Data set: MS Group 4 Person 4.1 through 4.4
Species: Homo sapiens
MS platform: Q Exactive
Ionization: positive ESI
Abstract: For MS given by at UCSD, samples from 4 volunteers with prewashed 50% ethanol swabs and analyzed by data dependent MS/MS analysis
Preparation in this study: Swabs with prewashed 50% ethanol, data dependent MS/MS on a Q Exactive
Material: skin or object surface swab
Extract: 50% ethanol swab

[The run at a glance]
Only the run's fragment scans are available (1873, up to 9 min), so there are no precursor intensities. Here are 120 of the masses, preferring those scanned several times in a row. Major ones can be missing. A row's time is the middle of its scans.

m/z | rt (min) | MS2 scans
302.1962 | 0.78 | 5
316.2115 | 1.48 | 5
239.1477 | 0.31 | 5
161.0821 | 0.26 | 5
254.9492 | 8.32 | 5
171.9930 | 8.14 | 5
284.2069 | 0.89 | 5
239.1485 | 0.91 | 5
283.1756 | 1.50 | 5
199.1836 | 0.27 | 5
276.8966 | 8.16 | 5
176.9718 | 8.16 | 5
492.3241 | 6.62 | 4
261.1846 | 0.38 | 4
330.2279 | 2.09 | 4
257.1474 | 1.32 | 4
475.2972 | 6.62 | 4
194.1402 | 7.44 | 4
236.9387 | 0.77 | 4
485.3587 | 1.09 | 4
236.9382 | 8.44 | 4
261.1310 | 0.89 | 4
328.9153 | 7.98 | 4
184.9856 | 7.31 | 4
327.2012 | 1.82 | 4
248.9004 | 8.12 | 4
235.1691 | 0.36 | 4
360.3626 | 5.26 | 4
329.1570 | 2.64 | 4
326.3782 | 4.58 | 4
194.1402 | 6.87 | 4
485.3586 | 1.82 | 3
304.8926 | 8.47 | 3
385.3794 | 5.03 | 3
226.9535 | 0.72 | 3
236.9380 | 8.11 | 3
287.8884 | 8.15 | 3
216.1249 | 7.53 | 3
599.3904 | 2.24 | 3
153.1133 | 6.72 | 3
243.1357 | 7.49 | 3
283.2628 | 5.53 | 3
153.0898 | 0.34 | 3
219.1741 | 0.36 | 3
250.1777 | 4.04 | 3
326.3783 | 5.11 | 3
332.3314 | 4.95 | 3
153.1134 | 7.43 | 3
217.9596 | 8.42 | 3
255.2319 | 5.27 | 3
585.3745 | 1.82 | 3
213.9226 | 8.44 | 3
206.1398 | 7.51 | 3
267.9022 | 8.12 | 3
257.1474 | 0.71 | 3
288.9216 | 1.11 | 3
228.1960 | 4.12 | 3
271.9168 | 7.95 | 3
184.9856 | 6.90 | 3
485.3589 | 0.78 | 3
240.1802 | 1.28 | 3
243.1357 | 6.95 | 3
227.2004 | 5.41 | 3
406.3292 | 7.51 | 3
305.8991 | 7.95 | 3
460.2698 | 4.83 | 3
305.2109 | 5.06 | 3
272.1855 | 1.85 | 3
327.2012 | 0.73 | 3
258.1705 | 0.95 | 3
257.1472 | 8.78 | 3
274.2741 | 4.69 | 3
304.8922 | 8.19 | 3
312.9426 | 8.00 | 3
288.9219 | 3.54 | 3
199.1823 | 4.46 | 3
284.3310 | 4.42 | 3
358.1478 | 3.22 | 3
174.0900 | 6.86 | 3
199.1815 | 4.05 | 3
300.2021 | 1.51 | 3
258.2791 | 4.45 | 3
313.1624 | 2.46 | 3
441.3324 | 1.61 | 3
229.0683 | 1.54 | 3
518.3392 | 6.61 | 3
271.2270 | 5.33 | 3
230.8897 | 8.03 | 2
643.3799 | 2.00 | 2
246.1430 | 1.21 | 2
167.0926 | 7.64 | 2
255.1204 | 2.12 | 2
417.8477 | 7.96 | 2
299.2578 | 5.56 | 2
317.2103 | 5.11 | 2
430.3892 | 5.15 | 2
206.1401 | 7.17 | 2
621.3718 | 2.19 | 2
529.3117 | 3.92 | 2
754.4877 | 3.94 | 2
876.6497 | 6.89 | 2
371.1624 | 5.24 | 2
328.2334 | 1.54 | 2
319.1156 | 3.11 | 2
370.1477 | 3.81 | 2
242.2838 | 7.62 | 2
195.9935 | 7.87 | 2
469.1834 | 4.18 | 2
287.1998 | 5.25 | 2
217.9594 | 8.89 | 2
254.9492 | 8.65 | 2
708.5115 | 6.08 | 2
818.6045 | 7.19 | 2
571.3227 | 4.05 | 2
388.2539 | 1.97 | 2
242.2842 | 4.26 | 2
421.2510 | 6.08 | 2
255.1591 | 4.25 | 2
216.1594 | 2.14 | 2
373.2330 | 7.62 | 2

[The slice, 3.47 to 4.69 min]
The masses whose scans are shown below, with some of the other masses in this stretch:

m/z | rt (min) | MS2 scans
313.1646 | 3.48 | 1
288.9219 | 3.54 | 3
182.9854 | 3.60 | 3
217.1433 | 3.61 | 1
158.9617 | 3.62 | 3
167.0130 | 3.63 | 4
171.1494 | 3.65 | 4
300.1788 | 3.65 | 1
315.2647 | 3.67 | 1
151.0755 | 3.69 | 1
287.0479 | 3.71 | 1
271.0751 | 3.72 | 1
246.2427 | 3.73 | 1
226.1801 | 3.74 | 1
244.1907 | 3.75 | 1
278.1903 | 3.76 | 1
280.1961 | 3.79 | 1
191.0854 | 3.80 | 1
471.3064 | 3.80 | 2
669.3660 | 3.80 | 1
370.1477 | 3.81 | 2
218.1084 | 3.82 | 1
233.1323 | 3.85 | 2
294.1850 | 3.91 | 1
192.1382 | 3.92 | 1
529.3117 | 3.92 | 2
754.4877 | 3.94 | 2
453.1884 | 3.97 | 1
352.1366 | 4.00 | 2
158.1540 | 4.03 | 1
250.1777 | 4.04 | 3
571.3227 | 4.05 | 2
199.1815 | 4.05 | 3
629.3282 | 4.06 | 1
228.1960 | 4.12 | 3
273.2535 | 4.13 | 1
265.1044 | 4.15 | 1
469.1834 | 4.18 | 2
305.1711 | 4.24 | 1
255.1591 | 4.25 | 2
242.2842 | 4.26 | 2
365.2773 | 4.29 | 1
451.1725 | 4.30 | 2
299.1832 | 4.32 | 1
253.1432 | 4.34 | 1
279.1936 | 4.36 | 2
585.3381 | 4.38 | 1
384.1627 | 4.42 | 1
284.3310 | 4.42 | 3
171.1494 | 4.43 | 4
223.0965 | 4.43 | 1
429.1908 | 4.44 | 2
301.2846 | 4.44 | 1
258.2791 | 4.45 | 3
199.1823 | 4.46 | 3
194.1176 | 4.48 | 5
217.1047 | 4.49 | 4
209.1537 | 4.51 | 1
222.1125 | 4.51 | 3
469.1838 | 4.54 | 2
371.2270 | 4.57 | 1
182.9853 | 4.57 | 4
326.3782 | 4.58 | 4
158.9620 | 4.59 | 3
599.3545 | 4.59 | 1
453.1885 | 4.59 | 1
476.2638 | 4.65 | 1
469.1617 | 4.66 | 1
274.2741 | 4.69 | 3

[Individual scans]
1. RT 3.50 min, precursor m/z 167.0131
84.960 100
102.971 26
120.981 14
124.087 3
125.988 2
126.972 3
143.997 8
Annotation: Likely inorganic or metal-containing ion.

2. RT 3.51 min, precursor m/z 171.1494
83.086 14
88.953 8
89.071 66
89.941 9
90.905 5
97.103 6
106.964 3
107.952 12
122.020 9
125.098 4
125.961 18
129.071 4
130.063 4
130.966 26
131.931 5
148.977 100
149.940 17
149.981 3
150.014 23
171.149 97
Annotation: Ion formula probably C9H19N2O+. This spectrum alone may not be enough to confirm it. Much of the strong signal is not assigned to this ion.

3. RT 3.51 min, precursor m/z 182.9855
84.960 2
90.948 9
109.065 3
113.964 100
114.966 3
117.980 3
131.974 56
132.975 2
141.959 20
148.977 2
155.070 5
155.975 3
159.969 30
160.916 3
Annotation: Likely inorganic or metal-containing ion.

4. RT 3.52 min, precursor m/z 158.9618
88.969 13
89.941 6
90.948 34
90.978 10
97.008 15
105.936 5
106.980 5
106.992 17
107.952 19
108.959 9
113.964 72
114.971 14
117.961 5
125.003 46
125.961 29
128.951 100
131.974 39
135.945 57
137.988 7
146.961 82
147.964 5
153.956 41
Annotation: Likely salt cluster ion.

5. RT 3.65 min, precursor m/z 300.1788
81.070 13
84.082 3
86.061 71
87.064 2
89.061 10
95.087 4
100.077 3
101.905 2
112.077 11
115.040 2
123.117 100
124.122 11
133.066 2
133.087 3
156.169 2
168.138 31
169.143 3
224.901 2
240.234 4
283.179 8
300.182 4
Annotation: Composition C15H26NO5+; not identified further.
Peak formulas, by exact mass: 300.182 C15H26NO5+ precursor; 168.138 C10H18NO+; 123.117 C9H15+; 86.061 C4H8NO+; 81.070 C6H9+

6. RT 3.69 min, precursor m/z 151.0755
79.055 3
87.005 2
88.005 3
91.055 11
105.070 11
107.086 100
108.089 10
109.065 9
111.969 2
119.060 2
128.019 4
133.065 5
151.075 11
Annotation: C9H11O2+; most likely C9H10O2 as [M+H]+. No structure assigned. Class: Benzene and substituted derivatives.
Peak formulas, by exact mass: 151.075 C9H11O2+ precursor; 133.065 C9H9O+ (H2O lost); 109.065 C7H9O+ (C2H2O lost); 107.086 C8H11+ (CO2 lost); 105.070 C8H9+ (CH2O2 lost); 91.055 C7H7+ (C2H4O2 lost)
Ranked candidates for C9H10O2 [M+H]+: 23% 3,4-Dimethylbenzoic acid, Cc1ccc(C(=O)O)cc1C; 9% Hydrocinnamic acid, O=C(O)CCc1ccccc1; 8% 3,5-dimethylbenzoic acid, Cc1cc(C)cc(C(=O)O)c1; 7% 2,3-dimethylbenzoic acid, Cc1cccc(C(=O)O)c1C; 5% 2,4-dimethylbenzoic acid, Cc1ccc(C(=O)O)c(C)c1; 48% other

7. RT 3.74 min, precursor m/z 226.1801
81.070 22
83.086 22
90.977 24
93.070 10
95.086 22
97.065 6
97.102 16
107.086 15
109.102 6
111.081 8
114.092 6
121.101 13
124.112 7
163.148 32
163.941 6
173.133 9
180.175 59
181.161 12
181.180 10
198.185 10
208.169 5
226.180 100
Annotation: Composition C13H24NO2+; not identified further.
Peak formulas, by exact mass: 226.180 C13H24NO2+ precursor; 208.169 C13H22NO+ (H2O lost); 198.185 C12H24NO+ (CO lost); 180.175 C12H22N+ (CH2O2 lost); 173.133 C13H17+ (2 H2O + NH3 lost); 163.148 C12H19+ (CH5NO2 lost); 124.112 C8H14N+; 121.101 C9H13+; 114.092 C6H12NO+; 111.081 C7H11O+; 109.102 C8H13+; 107.086 C8H11+; 97.102 C7H13+; 97.065 C6H9O+; 95.086 C7H11+; 93.070 C7H9+; 83.086 C6H11+; 81.070 C6H9+

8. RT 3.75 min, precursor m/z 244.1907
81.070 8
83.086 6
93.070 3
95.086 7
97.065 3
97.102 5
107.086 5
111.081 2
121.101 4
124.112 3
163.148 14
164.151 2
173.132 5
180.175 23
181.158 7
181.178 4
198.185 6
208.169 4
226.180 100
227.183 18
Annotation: C13H26NO3+; most likely C13H25NO3 as [M+H]+. No structure assigned. Class: Fatty Acyls.
Peak formulas, by exact mass: 226.180 C13H24NO2+ (H2O lost); 198.185 C12H24NO+ (CH2O2 lost); 181.158 C12H21O+ (CH5NO2 lost); 180.175 C12H22N+ (CH2O2 + H2O lost); 173.132 C13H17+; 163.148 C12H19+; 121.101 C9H13+; 107.086 C8H11+; 97.102 C7H13+; 95.086 C7H11+; 83.086 C6H11+; 81.070 C6H9+
Ranked candidates for C13H25NO3 [M+H]+: 21% 13-amino-13-oxotridecanoic acid, NC(=O)CCCCCCCCCCCC(=O)O (in silico); 79% other

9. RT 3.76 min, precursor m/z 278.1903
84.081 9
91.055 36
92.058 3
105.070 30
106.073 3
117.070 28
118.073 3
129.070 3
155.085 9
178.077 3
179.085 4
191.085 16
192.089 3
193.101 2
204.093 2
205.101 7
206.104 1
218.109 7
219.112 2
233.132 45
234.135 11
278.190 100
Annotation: Composition C20H24N+; not identified further. Class: Dibenzocycloheptenes.
Peak formulas, by exact mass: 278.190 C20H24N+ precursor; 233.132 C18H17+ (C2H7N lost); 218.109 C17H14+•; 205.101 C16H13+ (C4H11N lost); 191.085 C15H11+ (C5H13N lost); 179.085 C14H11+ (C6H13N lost); 155.085 C12H11+; 129.070 C10H9+; 117.070 C9H9+; 105.070 C8H9+; 91.055 C7H7+; 84.081 C5H10N+

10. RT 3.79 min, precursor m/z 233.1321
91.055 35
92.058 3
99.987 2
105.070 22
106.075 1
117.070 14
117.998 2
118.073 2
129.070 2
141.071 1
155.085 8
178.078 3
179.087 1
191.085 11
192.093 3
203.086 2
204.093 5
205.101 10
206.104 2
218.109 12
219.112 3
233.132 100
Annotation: Composition C18H17+; not identified further.
Peak formulas, by exact mass: 233.132 C18H17+ precursor; 218.109 C17H14+•; 205.101 C16H13+ (C2H4 lost); 204.093 C16H12+•; 203.086 C16H11+ (C2H6 lost); 191.085 C15H11+ (C3H6 lost); 155.085 C12H11+ (C6H6 lost); 129.070 C10H9+; 117.070 C9H9+; 105.070 C8H9+; 91.055 C7H7+

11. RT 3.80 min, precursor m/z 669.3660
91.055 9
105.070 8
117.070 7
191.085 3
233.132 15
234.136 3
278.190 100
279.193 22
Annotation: Composition C42H50N2NaO4+; not identified further.
Peak formulas, by exact mass: 233.132 C18H17+; 117.070 C9H9+; 105.070 C8H9+; 91.055 C7H7+
Ranked candidates for C21H25NO2 [2M+Na]+: 15% CN(C)CCCC1(OC=O)c2ccccc2CCc2ccccc21 (in silico); 85% other

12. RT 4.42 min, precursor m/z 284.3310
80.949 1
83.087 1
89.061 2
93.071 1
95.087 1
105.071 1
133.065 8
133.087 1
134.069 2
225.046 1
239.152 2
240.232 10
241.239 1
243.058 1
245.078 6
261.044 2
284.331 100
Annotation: No confident match or formula.

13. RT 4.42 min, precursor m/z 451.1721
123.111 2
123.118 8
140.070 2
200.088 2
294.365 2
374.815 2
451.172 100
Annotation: Ion formula probably C24H28NaO7+. This ion alone may not settle the call.

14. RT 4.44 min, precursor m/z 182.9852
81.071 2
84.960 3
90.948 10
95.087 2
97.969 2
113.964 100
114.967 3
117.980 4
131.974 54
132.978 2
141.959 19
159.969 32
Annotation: Likely inorganic or metal-containing ion.

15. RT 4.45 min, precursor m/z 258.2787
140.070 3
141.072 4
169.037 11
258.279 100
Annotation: Ion formula probably C16H36NO+. This scan alone may not settle the call.

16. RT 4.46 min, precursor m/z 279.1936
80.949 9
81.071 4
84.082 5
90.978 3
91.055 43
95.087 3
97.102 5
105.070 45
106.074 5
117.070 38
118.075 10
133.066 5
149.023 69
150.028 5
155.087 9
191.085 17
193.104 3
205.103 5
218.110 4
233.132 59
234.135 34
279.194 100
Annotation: Composition C20H24N+; not identified further. What was isolated is the M+1 isotope of that ion.

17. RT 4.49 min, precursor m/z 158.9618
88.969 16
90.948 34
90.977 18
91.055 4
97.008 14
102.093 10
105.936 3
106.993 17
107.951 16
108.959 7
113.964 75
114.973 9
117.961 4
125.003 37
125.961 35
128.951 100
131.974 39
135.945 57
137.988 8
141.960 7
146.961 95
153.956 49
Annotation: Likely salt cluster ion.

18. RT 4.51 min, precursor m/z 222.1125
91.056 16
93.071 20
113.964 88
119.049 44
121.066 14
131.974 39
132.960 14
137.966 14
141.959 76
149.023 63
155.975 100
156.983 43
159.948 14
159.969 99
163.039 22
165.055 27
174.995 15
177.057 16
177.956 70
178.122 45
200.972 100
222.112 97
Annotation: Ion formula probably C12H16NO3+. This spectrum alone may not be enough to confirm it. Much of the strong signal is not assigned to this ion.

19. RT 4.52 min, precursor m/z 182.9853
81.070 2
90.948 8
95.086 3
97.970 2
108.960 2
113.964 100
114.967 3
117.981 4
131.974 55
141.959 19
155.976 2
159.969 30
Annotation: Likely inorganic or metal-containing ion.

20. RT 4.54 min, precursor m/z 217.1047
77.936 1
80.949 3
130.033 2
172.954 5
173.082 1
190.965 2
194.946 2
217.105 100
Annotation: Likely inorganic or metal-containing ion.

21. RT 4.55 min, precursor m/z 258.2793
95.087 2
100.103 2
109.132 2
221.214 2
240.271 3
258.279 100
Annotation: Ion formula probably C16H36NO+.

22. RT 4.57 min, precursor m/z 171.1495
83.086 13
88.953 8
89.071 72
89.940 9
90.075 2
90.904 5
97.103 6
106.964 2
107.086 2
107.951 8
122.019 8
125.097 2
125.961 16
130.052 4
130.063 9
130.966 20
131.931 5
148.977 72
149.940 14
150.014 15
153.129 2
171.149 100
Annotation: Composition C9H19N2O+; not identified further. This scan alone may not settle the call.

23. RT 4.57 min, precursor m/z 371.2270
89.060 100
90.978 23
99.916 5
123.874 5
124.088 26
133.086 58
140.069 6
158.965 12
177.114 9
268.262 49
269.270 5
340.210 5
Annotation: Fragments with one fitting formula: 133.086 C6H13O3+, 89.060 C4H9O2+. Commonly read as 133.086 (polyethylene glycol unit), 89.060 (polyethylene glycol unit), though other structures fit.

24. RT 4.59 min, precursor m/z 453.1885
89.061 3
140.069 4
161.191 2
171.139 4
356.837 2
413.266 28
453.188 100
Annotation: Composition C24H30NaO7+; not identified further. This ion alone may not settle the call.

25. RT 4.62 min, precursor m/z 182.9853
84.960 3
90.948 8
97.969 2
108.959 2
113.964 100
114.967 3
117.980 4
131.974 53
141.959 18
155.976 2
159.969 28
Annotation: Likely inorganic or metal-containing ion.

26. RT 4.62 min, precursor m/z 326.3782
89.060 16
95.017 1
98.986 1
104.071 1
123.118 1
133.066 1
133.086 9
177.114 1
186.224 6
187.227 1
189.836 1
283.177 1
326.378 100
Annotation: Ion formula probably C22H48N+. This scan alone may not settle the call.

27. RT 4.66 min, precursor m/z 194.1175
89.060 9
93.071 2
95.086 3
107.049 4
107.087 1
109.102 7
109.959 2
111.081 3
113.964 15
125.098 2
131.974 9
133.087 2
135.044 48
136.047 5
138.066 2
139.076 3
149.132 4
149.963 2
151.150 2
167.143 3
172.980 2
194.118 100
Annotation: Composition C11H16NO2+; not identified further. This scan alone may not settle the call.
Peak formulas, by exact mass: 194.118 C11H16NO2+ precursor; 139.076 C8H11O2+ (C3H5N lost); 135.044 C8H7O2+ (C3H9N lost); 111.081 C7H11O+ (C4H5NO lost); 109.102 C8H13+ (C3H3NO2 lost); 107.049 C7H7O+ (C4H9NO lost); 95.086 C7H11+ (C4H5NO2 lost)

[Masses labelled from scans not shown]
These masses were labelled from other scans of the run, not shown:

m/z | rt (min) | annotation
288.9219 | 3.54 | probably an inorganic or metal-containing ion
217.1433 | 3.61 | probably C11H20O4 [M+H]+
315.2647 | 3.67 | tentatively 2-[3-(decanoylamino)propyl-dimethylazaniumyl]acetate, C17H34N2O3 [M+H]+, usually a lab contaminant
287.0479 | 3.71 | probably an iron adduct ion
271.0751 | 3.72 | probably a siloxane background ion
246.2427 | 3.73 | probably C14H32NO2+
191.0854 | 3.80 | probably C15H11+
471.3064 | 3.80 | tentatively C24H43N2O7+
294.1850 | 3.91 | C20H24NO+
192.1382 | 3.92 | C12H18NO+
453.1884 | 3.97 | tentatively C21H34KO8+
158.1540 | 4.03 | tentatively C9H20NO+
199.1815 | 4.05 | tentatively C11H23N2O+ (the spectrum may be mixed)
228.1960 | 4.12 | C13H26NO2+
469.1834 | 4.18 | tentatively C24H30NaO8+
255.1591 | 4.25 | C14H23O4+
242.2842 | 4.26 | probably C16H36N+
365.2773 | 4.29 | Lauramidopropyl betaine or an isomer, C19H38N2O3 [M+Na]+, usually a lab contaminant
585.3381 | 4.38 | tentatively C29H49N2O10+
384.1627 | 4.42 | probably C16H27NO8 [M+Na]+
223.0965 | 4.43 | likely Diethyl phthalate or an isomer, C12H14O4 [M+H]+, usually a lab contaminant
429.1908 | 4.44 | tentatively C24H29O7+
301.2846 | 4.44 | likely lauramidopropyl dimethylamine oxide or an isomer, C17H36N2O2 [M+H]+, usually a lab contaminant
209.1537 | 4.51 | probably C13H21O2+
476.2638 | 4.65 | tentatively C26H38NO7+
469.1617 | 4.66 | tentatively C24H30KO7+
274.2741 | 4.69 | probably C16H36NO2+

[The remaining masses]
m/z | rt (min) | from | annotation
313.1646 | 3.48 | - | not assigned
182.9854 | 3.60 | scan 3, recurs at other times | probably an inorganic or metal-containing ion (perhaps background, or a peak's tail)
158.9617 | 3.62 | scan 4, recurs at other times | probably a salt cluster ion (perhaps background, or a peak's tail)
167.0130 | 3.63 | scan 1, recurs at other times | probably an inorganic or metal-containing ion (perhaps background, or a peak's tail)
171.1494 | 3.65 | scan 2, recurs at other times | tentatively C9H19N2O+ (the spectrum may be mixed) (perhaps background, or a peak's tail)
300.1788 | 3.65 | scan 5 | C15H26NO5+
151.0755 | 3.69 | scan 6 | probably C9H10O2 [M+H]+
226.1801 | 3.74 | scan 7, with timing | probably [M+H-H2O]+ of the molecule that gives 244.1907 (C13H25NO3)
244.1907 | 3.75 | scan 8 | probably C13H25NO3 [M+H]+
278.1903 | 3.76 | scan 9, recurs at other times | C20H24N+ (perhaps background, or a peak's tail)
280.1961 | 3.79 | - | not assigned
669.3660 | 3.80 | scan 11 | C42H50N2NaO4+
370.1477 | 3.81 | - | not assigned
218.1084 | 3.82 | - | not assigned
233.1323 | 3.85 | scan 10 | C18H17+
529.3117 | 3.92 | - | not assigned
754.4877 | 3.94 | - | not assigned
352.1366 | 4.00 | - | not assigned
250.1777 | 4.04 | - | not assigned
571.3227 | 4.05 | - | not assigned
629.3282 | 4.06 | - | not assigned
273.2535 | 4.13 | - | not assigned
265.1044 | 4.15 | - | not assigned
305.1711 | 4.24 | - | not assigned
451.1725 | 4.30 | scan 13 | tentatively C24H28NaO7+
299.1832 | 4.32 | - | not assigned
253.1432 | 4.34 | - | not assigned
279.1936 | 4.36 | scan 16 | perhaps an isotope peak of C20H24N+
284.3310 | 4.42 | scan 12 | not assigned
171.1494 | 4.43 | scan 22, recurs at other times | probably C9H19N2O+ (perhaps background, or a peak's tail)
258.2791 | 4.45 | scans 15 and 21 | tentatively C16H36NO+
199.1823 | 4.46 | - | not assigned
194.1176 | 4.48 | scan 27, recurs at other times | probably C11H16NO2+ (perhaps background, or a peak's tail)
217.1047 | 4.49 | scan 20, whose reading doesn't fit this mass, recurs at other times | not assigned (perhaps background, or a peak's tail)
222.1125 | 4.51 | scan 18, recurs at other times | tentatively C12H16NO3+ (the spectrum may be mixed) (perhaps background, or a peak's tail)
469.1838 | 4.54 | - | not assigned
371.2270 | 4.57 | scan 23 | not assigned
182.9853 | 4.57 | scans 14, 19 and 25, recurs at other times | probably an inorganic or metal-containing ion (perhaps background, or a peak's tail)
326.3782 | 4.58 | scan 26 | tentatively C22H48N+
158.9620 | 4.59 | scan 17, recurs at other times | probably a salt cluster ion (perhaps background, or a peak's tail)
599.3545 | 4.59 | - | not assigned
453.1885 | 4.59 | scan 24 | probably C24H30NaO7+

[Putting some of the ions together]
- At 3.75 min, 2 masses probably come from one molecule, C13H25NO3: 244.1907 [M+H]+ and 226.1801 [M+H-H2O]+.